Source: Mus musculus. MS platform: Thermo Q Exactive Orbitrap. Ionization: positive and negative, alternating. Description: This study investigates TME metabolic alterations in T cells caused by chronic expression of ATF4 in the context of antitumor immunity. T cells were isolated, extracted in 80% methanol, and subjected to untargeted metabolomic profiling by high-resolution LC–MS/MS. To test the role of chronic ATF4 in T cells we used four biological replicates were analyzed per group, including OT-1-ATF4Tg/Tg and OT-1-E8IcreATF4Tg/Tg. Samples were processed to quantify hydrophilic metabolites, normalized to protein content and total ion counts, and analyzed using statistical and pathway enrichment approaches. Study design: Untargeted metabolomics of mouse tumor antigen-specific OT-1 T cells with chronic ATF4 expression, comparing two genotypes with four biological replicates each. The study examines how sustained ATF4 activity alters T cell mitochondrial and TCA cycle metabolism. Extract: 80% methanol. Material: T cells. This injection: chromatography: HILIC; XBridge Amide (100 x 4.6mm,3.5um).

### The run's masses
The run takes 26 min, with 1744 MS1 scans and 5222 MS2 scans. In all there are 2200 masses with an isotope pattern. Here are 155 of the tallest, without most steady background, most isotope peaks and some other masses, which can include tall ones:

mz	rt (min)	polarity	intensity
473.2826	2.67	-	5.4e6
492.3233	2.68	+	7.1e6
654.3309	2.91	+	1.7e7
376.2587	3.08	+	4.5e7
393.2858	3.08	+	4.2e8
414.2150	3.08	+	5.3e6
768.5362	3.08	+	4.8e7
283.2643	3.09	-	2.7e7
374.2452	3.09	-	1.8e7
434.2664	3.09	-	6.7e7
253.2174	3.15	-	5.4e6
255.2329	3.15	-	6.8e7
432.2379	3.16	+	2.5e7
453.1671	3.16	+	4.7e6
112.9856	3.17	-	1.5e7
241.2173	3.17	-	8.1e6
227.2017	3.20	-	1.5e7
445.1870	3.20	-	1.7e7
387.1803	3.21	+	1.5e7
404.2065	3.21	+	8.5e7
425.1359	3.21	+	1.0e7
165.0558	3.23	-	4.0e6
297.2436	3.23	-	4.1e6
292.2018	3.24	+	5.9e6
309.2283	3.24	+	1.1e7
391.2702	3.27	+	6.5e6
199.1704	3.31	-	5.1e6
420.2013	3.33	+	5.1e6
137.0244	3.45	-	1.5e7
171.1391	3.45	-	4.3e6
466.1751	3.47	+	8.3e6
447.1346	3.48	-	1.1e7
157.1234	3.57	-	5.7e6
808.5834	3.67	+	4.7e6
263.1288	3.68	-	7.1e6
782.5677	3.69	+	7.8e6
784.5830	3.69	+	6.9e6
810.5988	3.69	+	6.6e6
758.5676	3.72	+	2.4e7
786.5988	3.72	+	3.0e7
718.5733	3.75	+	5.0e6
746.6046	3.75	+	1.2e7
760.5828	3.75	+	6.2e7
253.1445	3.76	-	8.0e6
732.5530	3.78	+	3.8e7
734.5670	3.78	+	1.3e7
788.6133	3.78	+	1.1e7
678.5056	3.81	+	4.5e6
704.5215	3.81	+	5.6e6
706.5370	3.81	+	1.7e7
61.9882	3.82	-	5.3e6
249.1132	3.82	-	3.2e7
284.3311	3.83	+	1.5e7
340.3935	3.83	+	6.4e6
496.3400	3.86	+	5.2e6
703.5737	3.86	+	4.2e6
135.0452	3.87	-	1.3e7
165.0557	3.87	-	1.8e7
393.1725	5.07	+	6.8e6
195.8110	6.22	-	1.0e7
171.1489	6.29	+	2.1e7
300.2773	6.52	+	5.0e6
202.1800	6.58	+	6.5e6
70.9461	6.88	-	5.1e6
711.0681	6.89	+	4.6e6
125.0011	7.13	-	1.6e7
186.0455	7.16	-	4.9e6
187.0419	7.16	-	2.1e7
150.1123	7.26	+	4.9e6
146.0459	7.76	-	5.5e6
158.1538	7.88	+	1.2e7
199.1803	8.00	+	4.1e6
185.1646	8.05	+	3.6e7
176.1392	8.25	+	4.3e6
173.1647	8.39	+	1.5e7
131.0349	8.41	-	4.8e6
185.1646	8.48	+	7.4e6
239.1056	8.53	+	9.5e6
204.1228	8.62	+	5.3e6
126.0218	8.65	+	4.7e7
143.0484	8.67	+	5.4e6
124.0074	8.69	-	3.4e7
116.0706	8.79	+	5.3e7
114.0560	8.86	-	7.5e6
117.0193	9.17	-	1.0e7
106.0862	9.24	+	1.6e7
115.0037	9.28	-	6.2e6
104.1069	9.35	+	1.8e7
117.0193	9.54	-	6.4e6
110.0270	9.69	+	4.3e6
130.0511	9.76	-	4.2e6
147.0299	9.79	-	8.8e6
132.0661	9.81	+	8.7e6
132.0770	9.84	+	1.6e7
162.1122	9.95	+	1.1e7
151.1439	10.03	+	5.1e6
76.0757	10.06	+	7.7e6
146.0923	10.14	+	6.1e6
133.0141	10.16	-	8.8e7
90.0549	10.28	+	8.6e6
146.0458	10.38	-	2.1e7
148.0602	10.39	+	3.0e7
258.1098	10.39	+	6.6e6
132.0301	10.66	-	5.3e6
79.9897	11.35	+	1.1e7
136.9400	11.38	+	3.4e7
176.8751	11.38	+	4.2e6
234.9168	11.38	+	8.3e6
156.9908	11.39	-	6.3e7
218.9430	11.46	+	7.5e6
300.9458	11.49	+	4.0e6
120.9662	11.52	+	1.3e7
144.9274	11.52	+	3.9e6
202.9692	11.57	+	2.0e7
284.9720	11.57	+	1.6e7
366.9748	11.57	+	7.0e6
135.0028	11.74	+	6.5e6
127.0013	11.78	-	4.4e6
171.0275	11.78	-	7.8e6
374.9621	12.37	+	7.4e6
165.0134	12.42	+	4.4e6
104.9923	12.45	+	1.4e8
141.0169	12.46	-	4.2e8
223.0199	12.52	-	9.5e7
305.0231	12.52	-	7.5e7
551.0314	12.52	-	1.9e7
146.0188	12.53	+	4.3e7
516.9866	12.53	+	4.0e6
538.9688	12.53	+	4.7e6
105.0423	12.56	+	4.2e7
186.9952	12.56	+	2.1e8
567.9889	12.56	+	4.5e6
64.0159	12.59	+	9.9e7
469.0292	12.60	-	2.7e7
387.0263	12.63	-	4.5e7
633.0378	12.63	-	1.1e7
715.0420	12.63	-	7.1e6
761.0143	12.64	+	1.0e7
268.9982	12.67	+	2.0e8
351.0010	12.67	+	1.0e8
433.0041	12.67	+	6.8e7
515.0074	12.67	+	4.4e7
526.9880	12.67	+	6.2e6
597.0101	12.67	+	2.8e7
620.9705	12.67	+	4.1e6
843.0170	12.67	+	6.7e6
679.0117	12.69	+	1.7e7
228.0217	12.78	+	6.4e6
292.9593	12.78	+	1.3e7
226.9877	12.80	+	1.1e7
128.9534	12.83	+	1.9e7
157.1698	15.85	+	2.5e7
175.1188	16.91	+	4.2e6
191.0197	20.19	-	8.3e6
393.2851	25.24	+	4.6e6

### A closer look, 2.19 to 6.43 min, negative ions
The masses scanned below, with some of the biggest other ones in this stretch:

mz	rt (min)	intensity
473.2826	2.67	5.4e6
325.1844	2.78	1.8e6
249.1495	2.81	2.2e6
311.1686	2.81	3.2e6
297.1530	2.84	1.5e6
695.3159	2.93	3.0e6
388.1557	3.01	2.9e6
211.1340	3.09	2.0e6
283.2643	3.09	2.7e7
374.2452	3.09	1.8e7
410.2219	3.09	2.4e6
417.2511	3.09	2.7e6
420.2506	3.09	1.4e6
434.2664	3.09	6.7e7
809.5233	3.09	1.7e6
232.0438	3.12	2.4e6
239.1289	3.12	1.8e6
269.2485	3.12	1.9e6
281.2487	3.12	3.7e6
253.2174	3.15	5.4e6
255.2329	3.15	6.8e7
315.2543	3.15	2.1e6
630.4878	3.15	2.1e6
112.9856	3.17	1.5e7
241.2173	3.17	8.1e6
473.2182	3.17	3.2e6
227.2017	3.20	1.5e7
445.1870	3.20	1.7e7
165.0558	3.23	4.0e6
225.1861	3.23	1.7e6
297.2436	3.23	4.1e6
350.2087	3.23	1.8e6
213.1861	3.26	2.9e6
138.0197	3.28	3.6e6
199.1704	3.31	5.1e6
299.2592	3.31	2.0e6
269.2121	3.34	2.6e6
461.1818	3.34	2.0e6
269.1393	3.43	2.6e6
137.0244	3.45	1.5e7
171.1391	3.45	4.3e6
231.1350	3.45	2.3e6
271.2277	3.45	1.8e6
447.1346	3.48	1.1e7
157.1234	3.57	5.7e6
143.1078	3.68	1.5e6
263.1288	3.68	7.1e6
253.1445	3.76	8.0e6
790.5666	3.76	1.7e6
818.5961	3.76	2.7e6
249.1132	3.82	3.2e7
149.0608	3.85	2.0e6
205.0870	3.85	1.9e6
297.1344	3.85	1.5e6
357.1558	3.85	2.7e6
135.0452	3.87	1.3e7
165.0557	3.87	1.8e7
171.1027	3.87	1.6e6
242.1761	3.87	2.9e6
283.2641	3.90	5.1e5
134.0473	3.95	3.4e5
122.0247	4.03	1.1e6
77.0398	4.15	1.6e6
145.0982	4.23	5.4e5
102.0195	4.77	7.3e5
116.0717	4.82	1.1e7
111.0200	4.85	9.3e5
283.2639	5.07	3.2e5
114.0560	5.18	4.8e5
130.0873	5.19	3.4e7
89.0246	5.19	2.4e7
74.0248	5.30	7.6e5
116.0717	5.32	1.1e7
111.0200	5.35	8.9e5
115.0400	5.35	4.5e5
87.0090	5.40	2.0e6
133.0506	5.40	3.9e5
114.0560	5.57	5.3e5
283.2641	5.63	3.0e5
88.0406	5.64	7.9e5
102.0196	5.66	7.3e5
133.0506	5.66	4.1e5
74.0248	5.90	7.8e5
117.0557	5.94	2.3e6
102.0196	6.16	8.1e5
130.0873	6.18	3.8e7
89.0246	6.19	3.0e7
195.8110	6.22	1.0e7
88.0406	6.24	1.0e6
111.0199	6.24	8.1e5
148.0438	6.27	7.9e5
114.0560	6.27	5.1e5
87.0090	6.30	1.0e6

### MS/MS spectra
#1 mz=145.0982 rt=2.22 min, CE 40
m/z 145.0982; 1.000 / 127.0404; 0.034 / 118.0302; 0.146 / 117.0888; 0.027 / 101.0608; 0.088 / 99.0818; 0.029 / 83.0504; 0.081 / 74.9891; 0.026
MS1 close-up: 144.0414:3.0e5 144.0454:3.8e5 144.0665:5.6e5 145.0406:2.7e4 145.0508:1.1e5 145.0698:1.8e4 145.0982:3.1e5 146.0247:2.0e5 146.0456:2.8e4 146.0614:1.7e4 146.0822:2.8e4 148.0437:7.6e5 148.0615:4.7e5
The ion is C6H13N2O2-. A better scan would help confirm this.

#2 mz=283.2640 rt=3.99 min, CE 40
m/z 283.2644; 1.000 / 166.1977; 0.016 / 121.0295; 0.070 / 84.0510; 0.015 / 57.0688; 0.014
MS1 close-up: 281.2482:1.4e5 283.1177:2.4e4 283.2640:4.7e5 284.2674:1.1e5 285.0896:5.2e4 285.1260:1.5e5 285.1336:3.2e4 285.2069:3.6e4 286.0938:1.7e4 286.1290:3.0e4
Tentative composition C18H35O2-.

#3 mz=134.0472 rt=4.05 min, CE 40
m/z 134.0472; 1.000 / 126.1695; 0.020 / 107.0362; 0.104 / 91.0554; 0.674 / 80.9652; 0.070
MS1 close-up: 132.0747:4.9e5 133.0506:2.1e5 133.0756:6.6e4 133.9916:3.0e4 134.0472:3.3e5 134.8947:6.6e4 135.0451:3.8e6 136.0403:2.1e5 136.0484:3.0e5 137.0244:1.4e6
The ion is C5H4N5-.

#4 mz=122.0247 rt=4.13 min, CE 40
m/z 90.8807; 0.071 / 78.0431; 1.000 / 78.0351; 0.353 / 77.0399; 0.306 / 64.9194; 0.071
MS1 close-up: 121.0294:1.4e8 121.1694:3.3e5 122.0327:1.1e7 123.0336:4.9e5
Losses from the precursor: CO2 to 78.0351. Fragments with one fitting formula: 78.0351 C5H4N-. No confident formula. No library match. The spectrum may be mixed.

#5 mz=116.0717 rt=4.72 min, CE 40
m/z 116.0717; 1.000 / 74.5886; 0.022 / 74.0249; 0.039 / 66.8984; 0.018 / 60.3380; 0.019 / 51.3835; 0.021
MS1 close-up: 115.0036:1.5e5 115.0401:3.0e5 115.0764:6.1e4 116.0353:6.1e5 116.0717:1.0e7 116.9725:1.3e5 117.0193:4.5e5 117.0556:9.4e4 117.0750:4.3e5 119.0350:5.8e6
The ion is C5H10NO2-. A better scan would help confirm this.

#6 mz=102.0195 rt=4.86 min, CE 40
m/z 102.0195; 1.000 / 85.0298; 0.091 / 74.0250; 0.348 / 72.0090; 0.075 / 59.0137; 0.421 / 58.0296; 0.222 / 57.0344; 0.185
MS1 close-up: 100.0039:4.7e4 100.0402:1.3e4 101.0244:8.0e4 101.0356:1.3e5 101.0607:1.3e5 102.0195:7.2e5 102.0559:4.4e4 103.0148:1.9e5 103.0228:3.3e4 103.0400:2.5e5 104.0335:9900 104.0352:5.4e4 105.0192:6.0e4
[M-H]- of C3H5NO3; best candidate, uncertain: N-formylglycine, O=CNCC(=O)O.
Chance of each structure for C3H5NO3 [M-H]-:
  N-formylglycine, O=CNCC(=O)O 70%
  not listed 30%
Assigned peaks:
  102.0195 = C3H4NO3- (precursor)
  74.0250 = C2H4NO2- (loss of CO)
  72.0090 = C2H2NO2- (loss of CH2O)
  59.0137 = C2H3O2- (loss of HNCO)
  58.0296 = C2H4NO- (loss of CO2)

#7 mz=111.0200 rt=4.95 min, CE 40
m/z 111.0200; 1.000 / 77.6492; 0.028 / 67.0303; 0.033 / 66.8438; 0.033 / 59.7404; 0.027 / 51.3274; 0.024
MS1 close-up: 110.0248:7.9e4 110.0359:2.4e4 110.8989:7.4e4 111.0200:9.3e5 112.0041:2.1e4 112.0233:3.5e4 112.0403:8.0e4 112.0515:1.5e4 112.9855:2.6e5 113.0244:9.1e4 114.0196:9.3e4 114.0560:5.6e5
The ion is C4H3N2O2-. A better scan would help confirm this.

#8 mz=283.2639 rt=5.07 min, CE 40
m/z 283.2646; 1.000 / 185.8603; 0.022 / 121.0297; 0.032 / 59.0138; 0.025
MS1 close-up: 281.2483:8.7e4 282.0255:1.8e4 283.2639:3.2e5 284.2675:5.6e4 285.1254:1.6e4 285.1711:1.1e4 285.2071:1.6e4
The ion is C18H35O2-.

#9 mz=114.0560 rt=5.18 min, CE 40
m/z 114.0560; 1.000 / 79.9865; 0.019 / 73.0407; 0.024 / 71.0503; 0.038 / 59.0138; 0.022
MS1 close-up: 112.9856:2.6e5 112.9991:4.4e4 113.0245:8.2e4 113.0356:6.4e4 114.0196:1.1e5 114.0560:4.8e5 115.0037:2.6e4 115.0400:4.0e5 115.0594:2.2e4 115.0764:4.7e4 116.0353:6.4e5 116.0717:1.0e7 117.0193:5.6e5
Ion C5H8NO2-, likely [M-H]- of C5H9NO2; structure open.
Chance of each structure for C5H9NO2 [M-H]-:
  2-(hydroxymethylidene)butanamide, CCC(=CO)C(N)=O 8%
  2-formylbutanamide, CCC(C=O)C(N)=O 6%
  not listed 86%
Assigned peaks:
  114.0560 = C5H8NO2- (precursor)
  71.0503 = C4H7O- (loss of HNCO)
  59.0138 = C2H3O2- (loss of C3H5N)

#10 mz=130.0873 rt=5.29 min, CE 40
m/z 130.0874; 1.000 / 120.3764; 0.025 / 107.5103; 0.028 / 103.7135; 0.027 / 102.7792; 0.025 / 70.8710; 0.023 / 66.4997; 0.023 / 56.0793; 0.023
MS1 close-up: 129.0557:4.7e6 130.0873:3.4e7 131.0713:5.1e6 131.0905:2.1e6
The ion is C6H12NO2-. A better scan would help confirm this.

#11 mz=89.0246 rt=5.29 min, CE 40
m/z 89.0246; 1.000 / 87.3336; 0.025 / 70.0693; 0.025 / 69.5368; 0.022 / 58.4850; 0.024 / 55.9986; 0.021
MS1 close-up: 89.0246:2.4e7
The ion is C3H5O3-. May be an in-source fragment.

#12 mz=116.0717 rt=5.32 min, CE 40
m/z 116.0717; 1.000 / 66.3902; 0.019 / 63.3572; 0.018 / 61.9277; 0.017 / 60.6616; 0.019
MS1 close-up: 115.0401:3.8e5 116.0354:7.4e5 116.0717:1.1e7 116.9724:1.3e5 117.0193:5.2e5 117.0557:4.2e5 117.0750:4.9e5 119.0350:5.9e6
The ion is C5H10NO2-. A better scan would help confirm this.

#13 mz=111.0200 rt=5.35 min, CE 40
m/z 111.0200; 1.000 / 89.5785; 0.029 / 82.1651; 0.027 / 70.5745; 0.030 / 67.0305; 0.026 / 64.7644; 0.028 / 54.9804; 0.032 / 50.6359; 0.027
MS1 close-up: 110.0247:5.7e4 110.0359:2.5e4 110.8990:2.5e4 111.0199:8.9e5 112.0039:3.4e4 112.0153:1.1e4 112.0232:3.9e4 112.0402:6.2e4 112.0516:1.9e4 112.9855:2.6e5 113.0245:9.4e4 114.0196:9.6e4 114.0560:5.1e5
The ion is C4H3N2O2-. A better scan would help confirm this.

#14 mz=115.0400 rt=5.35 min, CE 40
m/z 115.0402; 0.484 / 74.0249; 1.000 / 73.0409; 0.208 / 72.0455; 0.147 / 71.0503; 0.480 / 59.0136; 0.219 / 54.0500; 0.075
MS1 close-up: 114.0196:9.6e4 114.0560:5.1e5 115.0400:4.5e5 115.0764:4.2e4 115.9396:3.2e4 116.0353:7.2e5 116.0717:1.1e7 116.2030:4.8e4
The ion is C5H7O3-.

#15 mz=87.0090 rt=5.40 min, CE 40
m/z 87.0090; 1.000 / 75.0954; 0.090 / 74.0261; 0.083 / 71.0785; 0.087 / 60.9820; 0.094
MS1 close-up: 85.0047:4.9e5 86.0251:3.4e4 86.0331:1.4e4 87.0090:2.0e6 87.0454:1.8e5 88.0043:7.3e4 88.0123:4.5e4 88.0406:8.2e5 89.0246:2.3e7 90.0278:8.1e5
Tentative composition C3H3O3-. A better scan would help confirm this.

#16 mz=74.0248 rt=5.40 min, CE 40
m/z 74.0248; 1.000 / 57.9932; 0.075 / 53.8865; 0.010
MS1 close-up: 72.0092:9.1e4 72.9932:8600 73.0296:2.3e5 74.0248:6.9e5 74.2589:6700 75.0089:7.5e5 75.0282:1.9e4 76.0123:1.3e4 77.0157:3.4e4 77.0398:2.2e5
The ion is C2H4NO2-. A better scan would help confirm this.
Chance of each structure for C2H5NO2 [M-H]-:
  Acetohydroxamic acid, CC(=O)NO 33%
  Glycine, NCC(=O)O 4%
  not listed 63%
Assigned peaks:
  74.0248 = C2H4NO2- (precursor)
  57.9932 = CNO2- (loss of CH4)

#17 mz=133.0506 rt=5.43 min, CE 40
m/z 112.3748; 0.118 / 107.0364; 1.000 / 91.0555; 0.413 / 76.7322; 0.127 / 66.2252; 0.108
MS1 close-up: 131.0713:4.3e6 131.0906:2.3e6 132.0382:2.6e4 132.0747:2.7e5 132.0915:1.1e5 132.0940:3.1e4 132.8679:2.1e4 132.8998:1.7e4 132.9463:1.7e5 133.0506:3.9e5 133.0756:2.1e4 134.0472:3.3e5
Tentative composition C5H9O4-.

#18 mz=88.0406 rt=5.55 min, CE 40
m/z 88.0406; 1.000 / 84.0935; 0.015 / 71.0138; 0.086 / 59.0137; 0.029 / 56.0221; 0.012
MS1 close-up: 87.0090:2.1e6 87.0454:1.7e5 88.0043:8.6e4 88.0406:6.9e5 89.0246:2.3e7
Ion C3H6NO2-, likely [M-H]- of C3H7NO2; structure open.
Assigned peaks:
  88.0406 = C3H6NO2- (precursor)
  71.0138 = C3H3O2- (loss of NH3)
  59.0137 = C2H3O2- (loss of CH3N)

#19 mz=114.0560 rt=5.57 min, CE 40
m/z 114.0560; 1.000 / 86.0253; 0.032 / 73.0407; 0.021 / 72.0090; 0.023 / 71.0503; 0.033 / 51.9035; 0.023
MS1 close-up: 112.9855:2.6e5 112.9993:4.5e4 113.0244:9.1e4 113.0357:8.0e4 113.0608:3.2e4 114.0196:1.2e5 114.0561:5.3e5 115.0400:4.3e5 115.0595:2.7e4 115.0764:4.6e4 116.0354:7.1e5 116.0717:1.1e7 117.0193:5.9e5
Ion C5H8NO2-, likely [M-H]- of C5H9NO2; structure open.
Assigned peaks:
  114.0560 = C5H8NO2- (precursor)
  86.0253 = C3H4NO2- (loss of C2H4)
  72.0090 = C2H2NO2- (loss of C3H6)
  71.0503 = C4H7O- (loss of HNCO)

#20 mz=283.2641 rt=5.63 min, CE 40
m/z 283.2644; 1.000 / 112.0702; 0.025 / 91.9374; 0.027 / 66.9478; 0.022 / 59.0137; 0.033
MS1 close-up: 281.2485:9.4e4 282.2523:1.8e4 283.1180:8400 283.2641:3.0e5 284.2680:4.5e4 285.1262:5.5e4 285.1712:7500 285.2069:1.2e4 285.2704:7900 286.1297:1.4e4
Ion C18H35O2-, likely [M-H]- of C18H36O2; structure open.

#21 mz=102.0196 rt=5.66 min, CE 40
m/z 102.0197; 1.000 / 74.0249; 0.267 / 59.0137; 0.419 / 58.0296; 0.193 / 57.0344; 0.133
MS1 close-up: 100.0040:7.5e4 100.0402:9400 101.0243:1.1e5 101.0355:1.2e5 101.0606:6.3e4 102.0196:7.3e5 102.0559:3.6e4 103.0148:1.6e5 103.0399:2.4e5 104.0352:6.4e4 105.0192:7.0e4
[M-H]- of C3H5NO3; best candidate, uncertain: N-formylglycine, O=CNCC(=O)O.
Chance of each structure for C3H5NO3 [M-H]-:
  N-formylglycine, O=CNCC(=O)O 68%
  not listed 32%
Assigned peaks:
  102.0197 = C3H4NO3- (precursor)
  74.0249 = C2H4NO2- (loss of CO)
  59.0137 = C2H3O2- (loss of HNCO)
  58.0296 = C2H4NO- (loss of CO2)

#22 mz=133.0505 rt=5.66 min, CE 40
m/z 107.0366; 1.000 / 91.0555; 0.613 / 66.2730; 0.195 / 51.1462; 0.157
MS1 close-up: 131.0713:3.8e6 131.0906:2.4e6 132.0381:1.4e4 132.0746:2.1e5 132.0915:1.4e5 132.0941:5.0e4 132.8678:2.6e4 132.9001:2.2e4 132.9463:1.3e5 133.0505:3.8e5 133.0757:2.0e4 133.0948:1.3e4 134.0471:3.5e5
Tentative composition C5H9O4-. Much of the strong signal is not assigned to this ion.

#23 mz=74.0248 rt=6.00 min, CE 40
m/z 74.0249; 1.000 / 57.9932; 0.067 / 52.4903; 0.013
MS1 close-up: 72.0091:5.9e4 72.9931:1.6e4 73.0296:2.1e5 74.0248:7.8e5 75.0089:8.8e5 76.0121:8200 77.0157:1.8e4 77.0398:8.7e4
[M-H]- of C2H5NO2; best candidate, uncertain: Acetohydroxamic acid, CC(=O)NO. A better scan would help confirm this.
Chance of each structure for C2H5NO2 [M-H]-:
  Acetohydroxamic acid, CC(=O)NO 55%
  not listed 45%
Assigned peaks:
  74.0249 = C2H4NO2- (precursor)
  57.9932 = CNO2- (loss of CH4)

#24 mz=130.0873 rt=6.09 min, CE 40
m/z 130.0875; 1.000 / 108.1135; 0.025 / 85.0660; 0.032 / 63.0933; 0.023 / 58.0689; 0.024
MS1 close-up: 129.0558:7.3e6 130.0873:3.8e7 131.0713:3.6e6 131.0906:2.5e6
The ion is C6H12NO2-.

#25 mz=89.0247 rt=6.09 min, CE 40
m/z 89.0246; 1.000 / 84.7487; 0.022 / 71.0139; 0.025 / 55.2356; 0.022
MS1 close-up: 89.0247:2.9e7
Tentative composition C3H5O3-. A better scan would help confirm this.

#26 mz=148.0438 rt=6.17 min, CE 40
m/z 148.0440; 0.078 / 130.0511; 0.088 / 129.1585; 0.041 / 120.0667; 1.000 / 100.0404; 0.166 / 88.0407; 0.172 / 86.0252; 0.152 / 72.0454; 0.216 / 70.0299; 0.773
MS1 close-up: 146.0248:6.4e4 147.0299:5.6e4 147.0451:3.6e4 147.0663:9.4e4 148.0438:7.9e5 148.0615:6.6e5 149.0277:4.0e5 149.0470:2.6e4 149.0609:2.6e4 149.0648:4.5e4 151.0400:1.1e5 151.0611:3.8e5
The ion is C5H10NO2S-.
Assigned peaks:
  148.0440 = C5H10NO2S- (precursor)
  100.0404 = C4H6NO2- (loss of CH4S)
  88.0407 = C3H6NO2- (loss of C2H4S)
  86.0252 = C3H4NO2- (loss of C2H6S)
  72.0454 = C3H6NO- (loss of C2H4OS)
  70.0299 = C3H4NO- (loss of C2H6OS)

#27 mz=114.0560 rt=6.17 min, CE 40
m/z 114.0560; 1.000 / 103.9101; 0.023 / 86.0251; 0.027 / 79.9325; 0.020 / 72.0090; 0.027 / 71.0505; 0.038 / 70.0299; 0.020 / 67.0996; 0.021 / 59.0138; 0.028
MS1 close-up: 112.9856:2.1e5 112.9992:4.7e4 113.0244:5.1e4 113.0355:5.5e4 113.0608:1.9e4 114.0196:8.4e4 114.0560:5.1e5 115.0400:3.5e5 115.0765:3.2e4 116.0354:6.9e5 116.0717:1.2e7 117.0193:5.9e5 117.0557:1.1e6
Ion C5H8NO2-, likely [M-H]- of C5H9NO2; structure open.
Chance of each structure for C5H9NO2 [M-H]-:
  2-oxopentanamide, CCCC(=O)C(N)=O 12%
  not listed 88%
Assigned peaks:
  114.0560 = C5H8NO2- (precursor)
  86.0251 = C3H4NO2- (loss of C2H4)
  72.0090 = C2H2NO2- (loss of C3H6)
  71.0505 = C4H7O- (loss of HNCO)
  70.0299 = C3H4NO- (loss of C2H4O)
  59.0138 = C2H3O2- (loss of C3H5N)

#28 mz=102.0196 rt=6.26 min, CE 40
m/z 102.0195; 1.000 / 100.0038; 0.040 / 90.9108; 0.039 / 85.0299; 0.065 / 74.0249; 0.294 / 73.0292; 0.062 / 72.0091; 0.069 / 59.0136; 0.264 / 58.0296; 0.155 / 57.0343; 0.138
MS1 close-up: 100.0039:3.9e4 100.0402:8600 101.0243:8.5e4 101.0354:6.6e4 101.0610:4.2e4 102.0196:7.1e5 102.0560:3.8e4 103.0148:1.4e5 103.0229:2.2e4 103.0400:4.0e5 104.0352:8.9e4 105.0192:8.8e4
[M-H]- of C3H5NO3; best candidate, uncertain: N-formylglycine, O=CNCC(=O)O.
Chance of each structure for C3H5NO3 [M-H]-:
  N-formylglycine, O=CNCC(=O)O 70%
  not listed 30%
Assigned peaks:
  102.0195 = C3H4NO3- (precursor)
  74.0249 = C2H4NO2- (loss of CO)
  72.0091 = C2H2NO2- (loss of CH2O)
  59.0136 = C2H3O2- (loss of HNCO)
  58.0296 = C2H4NO- (loss of CO2)

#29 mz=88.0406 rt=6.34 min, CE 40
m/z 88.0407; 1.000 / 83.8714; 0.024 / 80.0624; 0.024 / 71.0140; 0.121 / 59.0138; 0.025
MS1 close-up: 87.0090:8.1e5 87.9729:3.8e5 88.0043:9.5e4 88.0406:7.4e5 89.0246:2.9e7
Tentatively beta-Alanine, NCCC(=O)O or a related isomer (C3H7NO2, [M-H]-).
Assigned peaks:
  88.0407 = C3H6NO2- (precursor)
  71.0140 = C3H3O2- (loss of NH3)
  59.0138 = C2H3O2- (loss of CH3N)

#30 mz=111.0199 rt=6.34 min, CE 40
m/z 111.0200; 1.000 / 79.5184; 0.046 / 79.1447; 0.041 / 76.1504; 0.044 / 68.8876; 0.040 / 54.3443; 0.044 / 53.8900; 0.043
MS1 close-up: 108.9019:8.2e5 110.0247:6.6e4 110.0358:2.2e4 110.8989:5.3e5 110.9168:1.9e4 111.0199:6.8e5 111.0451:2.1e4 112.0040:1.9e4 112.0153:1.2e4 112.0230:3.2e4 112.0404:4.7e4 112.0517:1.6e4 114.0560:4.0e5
The ion is C4H3N2O2-. A better scan would help confirm this.

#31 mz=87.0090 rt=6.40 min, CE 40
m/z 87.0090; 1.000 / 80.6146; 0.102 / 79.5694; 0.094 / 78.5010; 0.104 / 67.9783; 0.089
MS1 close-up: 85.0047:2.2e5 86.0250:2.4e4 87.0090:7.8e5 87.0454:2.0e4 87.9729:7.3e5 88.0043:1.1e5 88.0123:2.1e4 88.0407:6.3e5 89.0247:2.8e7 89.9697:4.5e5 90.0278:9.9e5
The ion is C3H3O3-. May be an in-source fragment.

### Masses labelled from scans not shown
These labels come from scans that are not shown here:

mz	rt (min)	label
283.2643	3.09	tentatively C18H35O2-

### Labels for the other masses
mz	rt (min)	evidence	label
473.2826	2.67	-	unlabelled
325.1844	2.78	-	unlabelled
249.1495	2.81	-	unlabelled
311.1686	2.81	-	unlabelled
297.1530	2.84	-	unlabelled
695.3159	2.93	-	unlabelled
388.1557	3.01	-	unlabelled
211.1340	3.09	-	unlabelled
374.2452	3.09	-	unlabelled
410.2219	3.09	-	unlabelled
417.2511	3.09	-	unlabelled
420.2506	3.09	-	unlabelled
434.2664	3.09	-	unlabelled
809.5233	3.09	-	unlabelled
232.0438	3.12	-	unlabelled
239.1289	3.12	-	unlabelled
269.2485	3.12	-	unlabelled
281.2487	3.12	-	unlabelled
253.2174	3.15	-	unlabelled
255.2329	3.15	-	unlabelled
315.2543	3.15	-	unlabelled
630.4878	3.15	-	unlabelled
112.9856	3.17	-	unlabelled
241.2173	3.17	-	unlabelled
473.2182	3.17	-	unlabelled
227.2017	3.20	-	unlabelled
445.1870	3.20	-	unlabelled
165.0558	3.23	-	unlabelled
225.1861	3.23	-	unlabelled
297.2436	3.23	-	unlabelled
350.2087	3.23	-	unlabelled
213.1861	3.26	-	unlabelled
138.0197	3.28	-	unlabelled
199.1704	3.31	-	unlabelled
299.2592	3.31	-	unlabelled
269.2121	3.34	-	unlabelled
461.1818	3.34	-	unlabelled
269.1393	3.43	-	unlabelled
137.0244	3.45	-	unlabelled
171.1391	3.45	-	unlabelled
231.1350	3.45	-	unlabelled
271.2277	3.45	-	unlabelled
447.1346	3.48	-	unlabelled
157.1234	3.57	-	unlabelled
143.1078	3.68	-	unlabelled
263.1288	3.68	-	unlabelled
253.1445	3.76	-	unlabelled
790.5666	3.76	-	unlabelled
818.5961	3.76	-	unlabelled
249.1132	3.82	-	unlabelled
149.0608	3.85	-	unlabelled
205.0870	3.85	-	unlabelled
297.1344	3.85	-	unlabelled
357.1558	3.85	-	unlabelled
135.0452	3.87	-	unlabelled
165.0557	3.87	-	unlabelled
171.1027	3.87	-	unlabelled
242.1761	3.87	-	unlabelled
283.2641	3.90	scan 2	tentatively C18H35O2-
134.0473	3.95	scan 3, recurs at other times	probably C5H4N5- (perhaps background, or a peak's tail)
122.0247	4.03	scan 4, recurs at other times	unlabelled (perhaps background, or a peak's tail)
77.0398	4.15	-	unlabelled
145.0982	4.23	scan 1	probably C6H13N2O2-
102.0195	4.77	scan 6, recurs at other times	tentatively N-formylglycine, C3H5NO3 [M-H]- (perhaps background, or a peak's tail)
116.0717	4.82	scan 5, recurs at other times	probably C5H10NO2- (perhaps background, or a peak's tail)
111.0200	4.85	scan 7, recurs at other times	probably C4H3N2O2- (perhaps background, or a peak's tail)
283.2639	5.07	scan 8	probably C18H35O2-
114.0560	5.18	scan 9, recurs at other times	probably C5H9NO2 [M-H]- (perhaps background, or a peak's tail)
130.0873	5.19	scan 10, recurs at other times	probably C6H12NO2- (perhaps background, or a peak's tail)
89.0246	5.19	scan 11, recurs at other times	probably C3H5O3- (perhaps background, or a peak's tail)
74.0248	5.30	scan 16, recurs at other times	probably C2H4NO2- (perhaps background, or a peak's tail)
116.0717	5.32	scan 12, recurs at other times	probably C5H10NO2- (perhaps background, or a peak's tail)
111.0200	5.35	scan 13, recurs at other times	probably C4H3N2O2- (perhaps background, or a peak's tail)
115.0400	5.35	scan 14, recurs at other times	probably C5H7O3- (perhaps background, or a peak's tail)
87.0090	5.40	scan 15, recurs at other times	tentatively C3H3O3- (perhaps background, or a peak's tail)
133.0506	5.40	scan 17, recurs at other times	tentatively C5H9O4- (perhaps background, or a peak's tail)
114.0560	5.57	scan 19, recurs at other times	probably C5H9NO2 [M-H]- (perhaps background, or a peak's tail)
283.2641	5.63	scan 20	probably C18H36O2 [M-H]-
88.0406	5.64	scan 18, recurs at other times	probably C3H7NO2 [M-H]- (perhaps background, or a peak's tail)
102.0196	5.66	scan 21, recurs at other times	tentatively N-formylglycine, C3H5NO3 [M-H]- (perhaps background, or a peak's tail)
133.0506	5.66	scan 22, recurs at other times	tentatively C5H9O4- (the spectrum may be mixed) (perhaps background, or a peak's tail)
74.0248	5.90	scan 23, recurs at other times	tentatively Acetohydroxamic acid, C2H5NO2 [M-H]- (perhaps background, or a peak's tail)
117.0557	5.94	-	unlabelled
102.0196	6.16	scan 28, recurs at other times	tentatively N-formylglycine, C3H5NO3 [M-H]- (perhaps background, or a peak's tail)
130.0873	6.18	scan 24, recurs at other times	probably C6H12NO2- (perhaps background, or a peak's tail)
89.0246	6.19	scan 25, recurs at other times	tentatively C3H5O3- (perhaps background, or a peak's tail)
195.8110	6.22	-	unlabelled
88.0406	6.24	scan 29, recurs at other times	tentatively beta-Alanine or an isomer, C3H7NO2 [M-H]- (perhaps background, or a peak's tail)
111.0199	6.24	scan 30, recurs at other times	probably C4H3N2O2- (perhaps background, or a peak's tail)
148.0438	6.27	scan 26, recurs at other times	C5H10NO2S- (perhaps background, or a peak's tail)
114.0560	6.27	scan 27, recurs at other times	probably C5H9NO2 [M-H]- (perhaps background, or a peak's tail)
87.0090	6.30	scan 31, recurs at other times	probably C3H3O3- (perhaps background, or a peak's tail)